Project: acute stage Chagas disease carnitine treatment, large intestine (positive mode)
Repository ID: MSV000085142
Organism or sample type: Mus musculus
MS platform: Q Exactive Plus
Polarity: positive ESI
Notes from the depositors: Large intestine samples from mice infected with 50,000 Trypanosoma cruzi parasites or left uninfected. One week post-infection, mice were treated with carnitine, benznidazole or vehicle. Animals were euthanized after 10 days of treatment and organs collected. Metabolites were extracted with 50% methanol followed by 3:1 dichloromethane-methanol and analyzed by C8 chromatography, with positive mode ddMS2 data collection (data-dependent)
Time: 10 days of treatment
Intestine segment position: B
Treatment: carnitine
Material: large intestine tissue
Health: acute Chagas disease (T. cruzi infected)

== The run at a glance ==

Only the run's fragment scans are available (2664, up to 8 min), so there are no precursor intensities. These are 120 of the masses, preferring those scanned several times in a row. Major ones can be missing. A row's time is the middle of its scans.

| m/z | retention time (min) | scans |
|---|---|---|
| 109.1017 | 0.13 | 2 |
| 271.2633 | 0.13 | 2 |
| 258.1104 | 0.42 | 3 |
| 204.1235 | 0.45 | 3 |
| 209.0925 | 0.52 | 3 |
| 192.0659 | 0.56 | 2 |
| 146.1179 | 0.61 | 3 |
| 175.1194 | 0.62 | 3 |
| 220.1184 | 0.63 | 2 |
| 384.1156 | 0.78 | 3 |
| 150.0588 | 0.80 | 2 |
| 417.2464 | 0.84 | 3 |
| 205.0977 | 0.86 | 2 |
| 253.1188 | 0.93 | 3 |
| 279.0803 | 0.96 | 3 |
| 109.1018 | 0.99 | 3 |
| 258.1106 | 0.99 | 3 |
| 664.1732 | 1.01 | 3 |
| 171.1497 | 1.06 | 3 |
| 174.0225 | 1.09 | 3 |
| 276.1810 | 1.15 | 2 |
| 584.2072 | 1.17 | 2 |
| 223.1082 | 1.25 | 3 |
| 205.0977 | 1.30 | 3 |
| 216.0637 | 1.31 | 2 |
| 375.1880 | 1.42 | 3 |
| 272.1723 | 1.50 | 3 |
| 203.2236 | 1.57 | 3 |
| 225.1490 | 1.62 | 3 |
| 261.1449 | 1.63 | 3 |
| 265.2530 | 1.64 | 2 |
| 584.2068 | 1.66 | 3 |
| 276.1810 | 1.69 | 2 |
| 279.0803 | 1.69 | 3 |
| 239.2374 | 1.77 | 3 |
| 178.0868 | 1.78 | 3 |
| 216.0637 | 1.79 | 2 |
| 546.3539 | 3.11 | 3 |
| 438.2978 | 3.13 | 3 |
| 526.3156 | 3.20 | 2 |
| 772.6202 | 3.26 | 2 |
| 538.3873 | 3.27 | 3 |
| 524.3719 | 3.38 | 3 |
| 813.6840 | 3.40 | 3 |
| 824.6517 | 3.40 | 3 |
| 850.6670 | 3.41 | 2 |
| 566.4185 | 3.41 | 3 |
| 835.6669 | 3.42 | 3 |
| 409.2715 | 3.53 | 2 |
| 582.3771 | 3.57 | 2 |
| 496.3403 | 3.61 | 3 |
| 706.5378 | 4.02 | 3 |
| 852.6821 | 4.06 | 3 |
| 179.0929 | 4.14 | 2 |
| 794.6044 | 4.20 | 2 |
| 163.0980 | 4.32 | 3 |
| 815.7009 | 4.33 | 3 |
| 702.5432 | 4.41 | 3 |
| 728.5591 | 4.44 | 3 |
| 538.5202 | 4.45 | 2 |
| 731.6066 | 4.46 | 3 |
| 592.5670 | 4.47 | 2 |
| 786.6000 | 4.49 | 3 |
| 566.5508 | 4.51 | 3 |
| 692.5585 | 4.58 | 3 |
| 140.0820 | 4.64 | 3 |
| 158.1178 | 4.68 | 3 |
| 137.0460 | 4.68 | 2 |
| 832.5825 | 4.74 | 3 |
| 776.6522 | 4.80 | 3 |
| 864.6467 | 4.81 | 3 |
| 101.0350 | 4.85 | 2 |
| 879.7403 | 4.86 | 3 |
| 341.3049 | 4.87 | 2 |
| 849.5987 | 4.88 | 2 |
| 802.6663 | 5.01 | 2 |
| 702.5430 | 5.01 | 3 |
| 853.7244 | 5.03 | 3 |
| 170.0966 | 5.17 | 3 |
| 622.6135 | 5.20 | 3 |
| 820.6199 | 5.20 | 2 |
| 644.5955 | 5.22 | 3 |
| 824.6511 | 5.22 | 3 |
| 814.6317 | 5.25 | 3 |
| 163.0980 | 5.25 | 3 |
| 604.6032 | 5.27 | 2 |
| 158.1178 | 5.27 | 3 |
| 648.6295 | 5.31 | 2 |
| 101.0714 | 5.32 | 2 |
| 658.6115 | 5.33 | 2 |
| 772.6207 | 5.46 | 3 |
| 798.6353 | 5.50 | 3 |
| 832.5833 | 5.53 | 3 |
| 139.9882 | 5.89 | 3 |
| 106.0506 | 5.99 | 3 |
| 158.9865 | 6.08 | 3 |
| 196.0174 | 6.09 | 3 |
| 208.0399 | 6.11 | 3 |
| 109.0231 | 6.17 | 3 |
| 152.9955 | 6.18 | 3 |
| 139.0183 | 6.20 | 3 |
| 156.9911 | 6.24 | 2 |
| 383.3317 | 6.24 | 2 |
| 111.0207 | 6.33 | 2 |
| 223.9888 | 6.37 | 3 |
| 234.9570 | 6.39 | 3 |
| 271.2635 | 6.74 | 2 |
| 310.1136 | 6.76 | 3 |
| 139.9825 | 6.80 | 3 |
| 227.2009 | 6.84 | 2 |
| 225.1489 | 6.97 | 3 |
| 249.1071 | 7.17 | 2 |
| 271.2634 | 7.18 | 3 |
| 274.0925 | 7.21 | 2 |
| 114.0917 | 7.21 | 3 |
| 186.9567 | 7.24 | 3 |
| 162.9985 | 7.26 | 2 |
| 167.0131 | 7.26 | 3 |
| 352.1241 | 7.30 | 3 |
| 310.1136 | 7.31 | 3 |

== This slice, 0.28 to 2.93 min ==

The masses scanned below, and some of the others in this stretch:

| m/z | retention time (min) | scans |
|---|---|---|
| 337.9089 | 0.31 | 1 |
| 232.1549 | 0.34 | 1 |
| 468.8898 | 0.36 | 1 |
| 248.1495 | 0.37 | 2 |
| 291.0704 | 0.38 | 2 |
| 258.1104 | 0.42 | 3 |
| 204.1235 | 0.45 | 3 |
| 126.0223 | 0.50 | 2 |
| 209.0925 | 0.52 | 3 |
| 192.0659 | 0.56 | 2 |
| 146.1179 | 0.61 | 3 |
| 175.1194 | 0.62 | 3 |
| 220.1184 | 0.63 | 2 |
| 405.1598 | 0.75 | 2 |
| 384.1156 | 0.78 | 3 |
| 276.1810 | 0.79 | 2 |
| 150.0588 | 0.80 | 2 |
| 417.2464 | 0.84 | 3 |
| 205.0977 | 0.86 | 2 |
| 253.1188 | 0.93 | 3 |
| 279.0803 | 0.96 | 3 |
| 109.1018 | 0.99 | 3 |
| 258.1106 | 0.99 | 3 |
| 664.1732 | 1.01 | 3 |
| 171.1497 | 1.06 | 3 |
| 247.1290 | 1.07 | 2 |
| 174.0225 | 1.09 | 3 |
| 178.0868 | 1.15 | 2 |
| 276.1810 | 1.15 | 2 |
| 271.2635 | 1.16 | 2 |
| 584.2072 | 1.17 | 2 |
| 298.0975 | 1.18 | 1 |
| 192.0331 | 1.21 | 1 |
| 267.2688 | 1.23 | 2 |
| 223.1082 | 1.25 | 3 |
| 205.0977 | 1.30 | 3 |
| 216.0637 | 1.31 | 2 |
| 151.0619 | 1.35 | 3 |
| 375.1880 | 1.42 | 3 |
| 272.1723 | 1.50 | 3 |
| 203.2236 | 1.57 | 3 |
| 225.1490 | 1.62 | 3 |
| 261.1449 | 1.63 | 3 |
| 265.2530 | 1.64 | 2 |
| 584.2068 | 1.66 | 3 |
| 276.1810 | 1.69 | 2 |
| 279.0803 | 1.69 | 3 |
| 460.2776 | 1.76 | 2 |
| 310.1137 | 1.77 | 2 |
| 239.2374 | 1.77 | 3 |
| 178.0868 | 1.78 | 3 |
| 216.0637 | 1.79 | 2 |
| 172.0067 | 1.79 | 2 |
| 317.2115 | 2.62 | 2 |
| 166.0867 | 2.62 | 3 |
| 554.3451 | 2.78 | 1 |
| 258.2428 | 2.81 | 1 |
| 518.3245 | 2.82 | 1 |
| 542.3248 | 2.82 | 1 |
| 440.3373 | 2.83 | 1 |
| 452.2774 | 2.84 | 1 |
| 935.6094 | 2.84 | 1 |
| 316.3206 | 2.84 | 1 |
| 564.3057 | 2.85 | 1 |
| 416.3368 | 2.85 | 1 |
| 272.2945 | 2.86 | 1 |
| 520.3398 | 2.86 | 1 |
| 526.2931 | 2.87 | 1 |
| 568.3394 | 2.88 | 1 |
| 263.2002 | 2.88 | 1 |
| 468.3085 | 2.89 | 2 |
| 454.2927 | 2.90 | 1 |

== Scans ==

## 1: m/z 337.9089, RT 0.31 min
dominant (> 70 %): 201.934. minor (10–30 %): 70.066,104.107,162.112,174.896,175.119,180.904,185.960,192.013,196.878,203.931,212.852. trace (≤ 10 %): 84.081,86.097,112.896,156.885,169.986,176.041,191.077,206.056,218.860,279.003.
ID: Low-mass fragments fit 104.107 C5H14NO+, 86.097 C5H12N+, 84.081 C5H10N+, 70.066 C4H8N+. No formula scored well. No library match.

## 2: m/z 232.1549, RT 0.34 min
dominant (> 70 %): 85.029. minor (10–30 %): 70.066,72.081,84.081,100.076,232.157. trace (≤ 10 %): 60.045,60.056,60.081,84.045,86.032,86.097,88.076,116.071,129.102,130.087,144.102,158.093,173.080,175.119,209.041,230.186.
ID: [M+H]+ of CAR 4:0, C11H21NO4 (rule-based lipid annotation). The spectrum gives chain length, not branching or attachment site.
Fragment ions:
  60.045: C2H6NO+
  60.081: C3H10N+
  70.066: C4H8N+
  72.081: C4H10N+
  84.081: C5H10N+
  85.029: C4H5O2+
  86.097: C5H12N+
  100.076: C5H10NO+
  116.071: C5H10NO2+
  144.102: C7H14NO2+
  173.080: C8H13O4+
  232.157: C11H22NO4+ (precursor)

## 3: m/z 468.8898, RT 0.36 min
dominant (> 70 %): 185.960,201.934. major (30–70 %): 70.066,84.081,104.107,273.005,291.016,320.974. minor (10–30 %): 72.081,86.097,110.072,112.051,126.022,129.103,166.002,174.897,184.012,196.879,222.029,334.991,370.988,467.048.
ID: Low-mass fragments fit 129.103 C6H13N2O+, 112.051 C4H6N3O+, 104.107 C5H14NO+, 86.097 C5H12N+, 84.081 C5H10N+, 72.081 C4H10N+, 70.066 C4H8N+. No formula scored well. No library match.

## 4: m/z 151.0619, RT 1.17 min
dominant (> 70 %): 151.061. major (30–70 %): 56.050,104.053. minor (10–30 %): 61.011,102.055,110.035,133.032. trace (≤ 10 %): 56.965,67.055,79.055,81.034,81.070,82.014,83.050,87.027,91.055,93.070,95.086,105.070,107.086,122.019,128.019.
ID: Ion formula C6H7N4O+; adduct and structure open.

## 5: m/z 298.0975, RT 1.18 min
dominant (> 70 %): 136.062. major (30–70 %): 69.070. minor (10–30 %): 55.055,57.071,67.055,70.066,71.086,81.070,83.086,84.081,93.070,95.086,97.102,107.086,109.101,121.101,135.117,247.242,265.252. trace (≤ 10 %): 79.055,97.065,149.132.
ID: Likely 5'-methylthioadenosine, CSCC1OC(n2cnc3c(N)ncnc32)C(O)C1O (C11H15N5O3S, [M+H]+). Likely class: 5'-deoxyribonucleosides.
Chance of each structure for C11H15N5O3S [M+H]+:
  0.80 5'-methylthioadenosine, CSCC1OC(n2cnc3c(N)ncnc32)C(O)C1O
  0.20 none of these
Fragment ions:
  55.055: C4H7+
  57.071: C4H9+
  67.055: C5H7+
  69.070: C5H9+
  70.066: C4H8N+
  71.086: C5H11+
  79.055: C6H7+
  81.070: C6H9+
  83.086: C6H11+
  84.081: C5H10N+
  93.070: C7H9+
  95.086: C7H11+
  97.065: C6H9O+
  97.102: C7H13+
  107.086: C8H11+
  109.101: C8H13+
  136.062: C5H6N5+ protonated adenine

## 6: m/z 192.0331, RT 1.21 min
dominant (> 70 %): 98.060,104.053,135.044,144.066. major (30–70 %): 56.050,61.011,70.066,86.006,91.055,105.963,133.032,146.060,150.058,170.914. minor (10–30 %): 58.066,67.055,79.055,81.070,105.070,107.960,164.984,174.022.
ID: Ion formula probably C6H10NO4S+. The call may need more than this one scan.

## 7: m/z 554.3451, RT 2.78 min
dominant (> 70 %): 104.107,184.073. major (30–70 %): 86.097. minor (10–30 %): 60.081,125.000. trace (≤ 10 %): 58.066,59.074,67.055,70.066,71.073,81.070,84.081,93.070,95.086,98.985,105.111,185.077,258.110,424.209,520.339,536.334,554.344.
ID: A weak lead: PC 18:0;O, C26H52NO9P, [M+H]+.
Fragment ions:
  60.081: C3H10N+
  70.066: C4H8N+
  84.081: C5H10N+
  86.097: C5H12N+
  98.985: H4O4P+
  104.107: C5H14NO+
  125.000: C2H6O4P+
  184.073: C5H15NO4P+
  258.110: C8H21NO6P+
  424.209: C18H35NO8P+
  554.344: C26H53NO9P+ (precursor)

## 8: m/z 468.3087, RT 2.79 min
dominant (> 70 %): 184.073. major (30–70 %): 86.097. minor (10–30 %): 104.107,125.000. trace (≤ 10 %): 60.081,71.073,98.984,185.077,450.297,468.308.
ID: Fragments are those of a lysophosphatidylcholine. Mass fits LPC 14:0, C22H46NO7P, as [M+H]+. Branching and the place of the chain on the backbone are not determined.
Fragment ions:
  60.081: C3H10N+
  86.097: C5H12N+
  104.107: C5H14NO+
  125.000: C2H6O4P+
  184.073: C5H15NO4P+
  468.308: C22H47NO7P+ (precursor)

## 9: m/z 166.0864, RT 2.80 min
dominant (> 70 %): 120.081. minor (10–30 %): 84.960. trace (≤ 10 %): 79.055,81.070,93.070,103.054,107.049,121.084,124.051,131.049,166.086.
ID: Putatively Phenylalanine (C9H11NO2, [M+H]+): NC(Cc1ccccc1)C(=O)O A positional isomer or stereoisomer could give the same spectrum. Class: Carboxylic acids and derivatives.
Fragment ions:
  79.055: C6H7+
  93.070: C7H9+
  103.054: C8H7+
  107.049: C7H7O+
  120.081: C8H10N+
  131.049: C9H7O+
  166.086: C9H12NO2+ (precursor)

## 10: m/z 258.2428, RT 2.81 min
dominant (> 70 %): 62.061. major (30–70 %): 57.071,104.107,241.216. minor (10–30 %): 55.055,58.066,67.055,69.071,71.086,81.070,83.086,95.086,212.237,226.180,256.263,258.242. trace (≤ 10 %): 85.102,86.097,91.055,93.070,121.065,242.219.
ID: Lipid: NAE 13:0 (C15H31NO2, [M+H]+).
Fragment ions:
  55.055: C4H7+
  57.071: C4H9+
  58.066: C3H8N+
  62.061: C2H8NO+
  67.055: C5H7+
  69.071: C5H9+
  71.086: C5H11+
  81.070: C6H9+
  83.086: C6H11+
  85.102: C6H13+
  91.055: C7H7+
  93.070: C7H9+
  95.086: C7H11+
  212.237: C14H30N+
  241.216: C15H29O2+
  258.242: C15H32NO2+ (precursor)

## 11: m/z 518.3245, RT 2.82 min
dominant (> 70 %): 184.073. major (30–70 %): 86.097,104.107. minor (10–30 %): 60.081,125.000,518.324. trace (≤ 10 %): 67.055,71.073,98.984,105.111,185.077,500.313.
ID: Comes out with scan 7, and the two masses fit one molecule, C26H52NO9P, as [M+H]+ there and [M+H-2H2O]+ here. From this scan alone: Ion formula C24H50NNaO7P+; adduct and structure open. Likely class: Glycerophospholipids. Another ion of the same compound would help confirm this.
Fragment ions:
  60.081: C3H10N+
  86.097: C5H12N+
  104.107: C5H14NO+
  518.324: C24H50NNaO7P+ (precursor)

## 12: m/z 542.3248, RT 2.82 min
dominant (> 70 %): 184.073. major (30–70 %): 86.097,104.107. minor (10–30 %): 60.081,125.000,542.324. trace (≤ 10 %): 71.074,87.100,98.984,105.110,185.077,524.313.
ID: Ion formula C26H50NNaO7P+; adduct and structure open. Another ion of the same compound would help confirm this.
Fragment ions:
  60.081: C3H10N+
  86.097: C5H12N+
  104.107: C5H14NO+
  542.324: C26H50NNaO7P+ (precursor)

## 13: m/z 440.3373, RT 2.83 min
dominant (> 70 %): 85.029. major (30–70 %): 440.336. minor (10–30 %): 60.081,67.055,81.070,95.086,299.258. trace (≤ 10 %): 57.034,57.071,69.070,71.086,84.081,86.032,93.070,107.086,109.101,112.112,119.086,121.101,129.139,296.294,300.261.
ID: Fragments are those of a acylcarnitine. Mass fits CAR 18:2;O, C25H45NO5, as [M+H]+.
Fragment ions:
  57.034: C3H5O+
  57.071: C4H9+
  60.081: C3H10N+
  67.055: C5H7+
  69.070: C5H9+
  71.086: C5H11+
  81.070: C6H9+
  84.081: C5H10N+
  85.029: C4H5O2+
  93.070: C7H9+
  95.086: C7H11+
  107.086: C8H11+
  109.101: C8H13+
  112.112: C7H14N+
  119.086: C9H11+
  121.101: C9H13+
  296.294: C19H38NO+
  299.258: C18H35O3+
  440.336: C25H46NO5+ (precursor)

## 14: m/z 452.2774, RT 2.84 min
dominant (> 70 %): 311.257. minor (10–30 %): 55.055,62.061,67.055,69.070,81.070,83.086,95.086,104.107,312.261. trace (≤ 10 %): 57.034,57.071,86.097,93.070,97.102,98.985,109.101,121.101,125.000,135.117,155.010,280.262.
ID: [M+H]+ of LPE 16:1, C21H42NO7P (rule-based lipid annotation). Double-bond position and branching are not determined.
Fragment ions:
  55.055: C4H7+
  57.034: C3H5O+
  57.071: C4H9+
  62.061: C2H8NO+
  67.055: C5H7+
  69.070: C5H9+
  81.070: C6H9+
  83.086: C6H11+
  93.070: C7H9+
  95.086: C7H11+
  97.102: C7H13+
  98.985: H4O4P+
  109.101: C8H13+
  121.101: C9H13+
  135.117: C10H15+
  155.010: C3H8O5P+
  311.257: C19H35O3+

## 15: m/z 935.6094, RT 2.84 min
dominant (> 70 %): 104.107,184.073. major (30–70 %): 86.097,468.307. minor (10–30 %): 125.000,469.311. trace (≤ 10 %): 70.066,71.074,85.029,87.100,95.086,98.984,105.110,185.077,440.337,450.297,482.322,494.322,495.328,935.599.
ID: Comes out with scan 8, and together they fit one molecule, C22H46NO7P, as [M+H]+ there and [2M+H]+ here. The ion is then C44H93N2O14P2+.
Fragment ions:
  85.029: C4H5O2+
  86.097: C5H12N+
  104.107: C5H14NO+
  125.000: C2H6O4P+
  184.073: C5H15NO4P+
  450.297: C22H45NO6P+

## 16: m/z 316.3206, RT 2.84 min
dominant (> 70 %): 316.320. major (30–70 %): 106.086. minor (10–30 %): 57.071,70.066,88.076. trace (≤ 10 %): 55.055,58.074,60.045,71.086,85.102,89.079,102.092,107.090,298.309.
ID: Ion formula C19H42NO2+; adduct and structure open.
Fragment ions:
  57.071: C4H9+
  71.086: C5H11+
  85.102: C6H13+
  316.320: C19H42NO2+ (precursor)

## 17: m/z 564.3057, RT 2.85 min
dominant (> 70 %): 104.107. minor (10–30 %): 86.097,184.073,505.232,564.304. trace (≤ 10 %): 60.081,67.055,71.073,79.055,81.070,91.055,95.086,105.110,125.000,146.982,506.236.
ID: A weak lead: LPC 20:5, C28H48NO7P, [M+Na]+.
Fragment ions:
  60.081: C3H10N+
  86.097: C5H12N+
  104.107: C5H14NO+
  146.982: C2H5NaO4P+
  505.232: C25H39NaO7P+
  564.304: C28H48NNaO7P+ (precursor)

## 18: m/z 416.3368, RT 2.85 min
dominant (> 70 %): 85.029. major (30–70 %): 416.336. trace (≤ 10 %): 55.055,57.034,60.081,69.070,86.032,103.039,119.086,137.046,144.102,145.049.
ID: Lipid: CAR 16:0;O (C23H45NO5, [M+H]+).
Fragment ions:
  60.081: C3H10N+
  85.029: C4H5O2+
  416.336: C23H46NO5+ (precursor)

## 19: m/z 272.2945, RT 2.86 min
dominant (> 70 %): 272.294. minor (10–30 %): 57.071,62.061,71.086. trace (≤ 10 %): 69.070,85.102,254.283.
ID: Ion C17H38NO+, likely [M+H]+ of C17H37NO; structure open.
Chance of each structure for C17H37NO [M+H]+:
  0.12 CCCCCCCCCCCCCC(C)NCCO (in silico)
  0.10 2-pentadecoxyethanamine, CCCCCCCCCCCCCCCOCCN
  0.78 none of these
Fragment ions:
  57.071: C4H9+
  62.061: C2H8NO+
  71.086: C5H11+
  85.102: C6H13+
  272.294: C17H38NO+ (precursor)

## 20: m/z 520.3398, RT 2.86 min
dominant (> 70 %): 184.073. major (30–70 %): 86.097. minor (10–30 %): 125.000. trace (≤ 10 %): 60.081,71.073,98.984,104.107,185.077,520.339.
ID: lysophosphatidylcholine; LPC 18:2; C26H50NO7P; [M+H]+.
Fragment ions:
  60.081: C3H10N+
  86.097: C5H12N+
  104.107: C5H14NO+
  125.000: C2H6O4P+
  184.073: C5H15NO4P+
  520.339: C26H51NO7P+ (precursor)

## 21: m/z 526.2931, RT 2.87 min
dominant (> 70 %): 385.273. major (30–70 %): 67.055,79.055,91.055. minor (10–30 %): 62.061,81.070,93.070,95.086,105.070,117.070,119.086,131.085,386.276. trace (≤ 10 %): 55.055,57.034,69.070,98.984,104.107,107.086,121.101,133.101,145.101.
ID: LPE 22:6, C27H44NO7P, [M+H]+; lysophosphatidylethanolamine by its class-specific fragments. The chain is known only by its carbons and double bonds.
Fragment ions:
  55.055: C4H7+
  57.034: C3H5O+
  62.061: C2H8NO+
  67.055: C5H7+
  69.070: C5H9+
  79.055: C6H7+
  81.070: C6H9+
  91.055: C7H7+
  93.070: C7H9+
  95.086: C7H11+
  98.984: H4O4P+
  105.070: C8H9+
  107.086: C8H11+
  117.070: C9H9+
  119.086: C9H11+
  121.101: C9H13+
  131.085: C10H11+
  133.101: C10H13+
  145.101: C11H13+

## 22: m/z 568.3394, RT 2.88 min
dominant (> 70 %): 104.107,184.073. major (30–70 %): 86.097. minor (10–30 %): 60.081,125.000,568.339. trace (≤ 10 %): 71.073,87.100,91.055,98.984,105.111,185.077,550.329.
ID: Lipid: LPC 22:6 (C30H50NO7P, [M+H]+). The chain is known only by its carbons and double bonds.
Fragment ions:
  60.081: C3H10N+
  86.097: C5H12N+
  98.984: H4O4P+
  104.107: C5H14NO+
  125.000: C2H6O4P+
  184.073: C5H15NO4P+
  568.339: C30H51NO7P+ (precursor)

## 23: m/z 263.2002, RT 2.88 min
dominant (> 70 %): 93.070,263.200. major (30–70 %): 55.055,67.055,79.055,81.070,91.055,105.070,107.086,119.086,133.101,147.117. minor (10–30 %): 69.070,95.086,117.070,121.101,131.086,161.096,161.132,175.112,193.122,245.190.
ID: Ion formula C17H27O2+; adduct and structure open.
Fragment ions:
  55.055: C4H7+
  67.055: C5H7+
  69.070: C5H9+
  79.055: C6H7+
  81.070: C6H9+
  91.055: C7H7+
  93.070: C7H9+
  95.086: C7H11+
  105.070: C8H9+
  107.086: C8H11+
  117.070: C9H9+
  119.086: C9H11+
  121.101: C9H13+
  131.086: C10H11+
  133.101: C10H13+
  147.117: C11H15+
  161.096: C11H13O+
  161.132: C12H17+
  175.112: C12H15O+
  193.122: C12H17O2+
  245.190: C17H25O+
  263.200: C17H27O2+ (precursor)

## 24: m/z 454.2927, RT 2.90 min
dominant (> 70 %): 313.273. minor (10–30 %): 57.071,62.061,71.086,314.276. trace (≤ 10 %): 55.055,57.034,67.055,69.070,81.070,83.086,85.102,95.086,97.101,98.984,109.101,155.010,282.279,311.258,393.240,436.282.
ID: Elutes with scan 18, and together they fit one molecule, C23H45NO5, as [M+H]+ there and [M+K]+ here. From this scan alone: lysophosphatidylethanolamine; LPE 16:0; C21H44NO7P; [M+H]+.
Fragment ions:
  57.034: C3H5O+
  57.071: C4H9+
  62.061: C2H8NO+
  71.086: C5H11+
  81.070: C6H9+
  83.086: C6H11+
  85.102: C6H13+
  95.086: C7H11+
  109.101: C8H13+
  282.279: C18H36NO+
  313.273: C19H37O3+
  393.240: C19H38O6P+

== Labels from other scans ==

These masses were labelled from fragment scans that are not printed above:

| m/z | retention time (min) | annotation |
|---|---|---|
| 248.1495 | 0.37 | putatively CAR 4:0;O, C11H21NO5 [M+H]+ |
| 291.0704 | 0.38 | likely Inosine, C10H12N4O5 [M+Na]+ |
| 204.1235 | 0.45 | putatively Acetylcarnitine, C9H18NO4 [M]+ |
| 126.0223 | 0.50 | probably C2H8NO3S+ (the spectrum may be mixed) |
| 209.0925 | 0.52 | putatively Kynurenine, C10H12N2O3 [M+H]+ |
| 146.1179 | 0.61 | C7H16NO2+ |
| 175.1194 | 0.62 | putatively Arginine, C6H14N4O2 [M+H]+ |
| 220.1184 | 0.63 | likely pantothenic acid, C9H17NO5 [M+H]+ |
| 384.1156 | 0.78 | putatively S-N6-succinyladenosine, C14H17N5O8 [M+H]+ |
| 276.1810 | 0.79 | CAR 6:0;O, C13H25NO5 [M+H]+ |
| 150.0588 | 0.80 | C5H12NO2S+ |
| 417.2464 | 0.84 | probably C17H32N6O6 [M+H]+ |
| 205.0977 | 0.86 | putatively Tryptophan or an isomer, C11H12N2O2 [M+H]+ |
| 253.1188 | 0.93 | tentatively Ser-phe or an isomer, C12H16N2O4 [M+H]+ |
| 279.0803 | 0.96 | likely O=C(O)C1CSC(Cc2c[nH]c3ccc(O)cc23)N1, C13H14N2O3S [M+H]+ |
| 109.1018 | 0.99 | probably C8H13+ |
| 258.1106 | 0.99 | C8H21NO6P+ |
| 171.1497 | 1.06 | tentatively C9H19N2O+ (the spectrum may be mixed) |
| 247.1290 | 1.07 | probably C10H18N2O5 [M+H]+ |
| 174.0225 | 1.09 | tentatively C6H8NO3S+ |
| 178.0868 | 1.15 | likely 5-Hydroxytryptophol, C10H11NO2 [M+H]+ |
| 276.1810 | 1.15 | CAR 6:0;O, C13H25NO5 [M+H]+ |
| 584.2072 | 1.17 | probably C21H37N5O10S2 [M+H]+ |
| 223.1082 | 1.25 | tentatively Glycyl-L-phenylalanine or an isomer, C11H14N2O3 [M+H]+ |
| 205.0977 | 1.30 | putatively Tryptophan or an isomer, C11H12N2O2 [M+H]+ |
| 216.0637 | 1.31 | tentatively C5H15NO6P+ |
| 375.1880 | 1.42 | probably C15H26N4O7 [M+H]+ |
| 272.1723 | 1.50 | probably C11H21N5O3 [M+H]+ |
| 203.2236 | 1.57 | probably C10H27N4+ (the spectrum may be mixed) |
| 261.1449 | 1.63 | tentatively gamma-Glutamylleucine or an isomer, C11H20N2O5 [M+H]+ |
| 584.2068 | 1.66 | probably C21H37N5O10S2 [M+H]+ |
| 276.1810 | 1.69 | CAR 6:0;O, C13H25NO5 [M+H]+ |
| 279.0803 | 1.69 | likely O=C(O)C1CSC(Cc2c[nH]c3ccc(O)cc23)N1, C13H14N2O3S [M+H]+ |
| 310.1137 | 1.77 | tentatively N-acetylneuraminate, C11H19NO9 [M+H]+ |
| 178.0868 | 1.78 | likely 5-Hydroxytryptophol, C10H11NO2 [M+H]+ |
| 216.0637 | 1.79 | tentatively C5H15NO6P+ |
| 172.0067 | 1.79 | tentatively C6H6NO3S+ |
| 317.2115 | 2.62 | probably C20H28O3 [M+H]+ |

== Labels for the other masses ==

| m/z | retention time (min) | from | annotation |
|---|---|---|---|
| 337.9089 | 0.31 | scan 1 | no label |
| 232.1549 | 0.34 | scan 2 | CAR 4:0, C11H21NO4 [M+H]+ |
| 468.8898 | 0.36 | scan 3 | no label |
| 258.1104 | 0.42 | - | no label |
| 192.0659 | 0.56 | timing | probably [M+H-NH3]+ of the molecule that gives 209.0925 (putatively Kynurenine) |
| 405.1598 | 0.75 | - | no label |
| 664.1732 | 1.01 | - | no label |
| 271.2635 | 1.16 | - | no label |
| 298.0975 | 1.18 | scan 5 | likely 5'-methylthioadenosine, C11H15N5O3S [M+H]+ |
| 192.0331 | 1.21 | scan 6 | tentatively C6H10NO4S+ |
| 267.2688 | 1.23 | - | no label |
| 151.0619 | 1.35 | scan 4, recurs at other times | probably C6H7N4O+ (perhaps background, or a peak's tail) |
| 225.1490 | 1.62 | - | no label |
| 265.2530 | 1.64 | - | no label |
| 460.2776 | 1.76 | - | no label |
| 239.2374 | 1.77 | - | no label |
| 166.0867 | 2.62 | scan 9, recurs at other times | putatively Phenylalanine, C9H11NO2 [M+H]+ (perhaps background, or a peak's tail) |
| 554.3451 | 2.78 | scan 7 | tentatively PC 18:0;O, C26H52NO9P [M+H]+ |
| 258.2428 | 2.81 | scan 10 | NAE 13:0, C15H31NO2 [M+H]+ |
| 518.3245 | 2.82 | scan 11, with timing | probably C24H50NNaO7P+, though it may just be [M+H-2H2O]+ of the molecule that gives 554.3451 (tentatively PC 18:0;O) |
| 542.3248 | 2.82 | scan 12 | probably C26H50NNaO7P+ |
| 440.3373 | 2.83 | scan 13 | CAR 18:2;O, C25H45NO5 [M+H]+ |
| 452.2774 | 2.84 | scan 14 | LPE 16:1, C21H42NO7P [M+H]+ |
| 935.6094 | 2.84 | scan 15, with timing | probably [2M+H]+ of the molecule that gives 468.3085 (LPC 14:0) |
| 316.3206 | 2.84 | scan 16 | C19H42NO2+ |
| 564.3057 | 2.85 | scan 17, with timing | tentatively LPC 20:5, C28H48NO7P [M+Na]+, though it may just be [M+2Na-H]+ of the molecule that gives 520.3398 (LPC 18:2) |
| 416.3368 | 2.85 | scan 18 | CAR 16:0;O, C23H45NO5 [M+H]+ |
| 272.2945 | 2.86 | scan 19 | probably C17H37NO [M+H]+ |
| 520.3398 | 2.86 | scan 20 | LPC 18:2, C26H50NO7P [M+H]+ |
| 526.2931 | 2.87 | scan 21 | LPE 22:6, C27H44NO7P [M+H]+ |
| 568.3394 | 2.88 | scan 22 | LPC 22:6, C30H50NO7P [M+H]+ |
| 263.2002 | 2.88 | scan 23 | C17H27O2+ |
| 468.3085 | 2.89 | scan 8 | LPC 14:0, C22H46NO7P [M+H]+ |
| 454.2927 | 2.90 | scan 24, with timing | LPE 16:0, C21H44NO7P [M+H]+, though it may just be [M+K]+ of the molecule that gives 416.3368 (CAR 16:0;O) |

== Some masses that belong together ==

- At 0.52 min, 2 masses probably come from one molecule, putatively Kynurenine (C10H12N2O3): 209.0925 [M+H]+ and 192.0659 [M+H-NH3]+.
- At 2.89 min, 2 masses probably come from one molecule, LPC 14:0 (C22H46NO7P): 468.3085 [M+H]+ and 935.6094 [2M+H]+.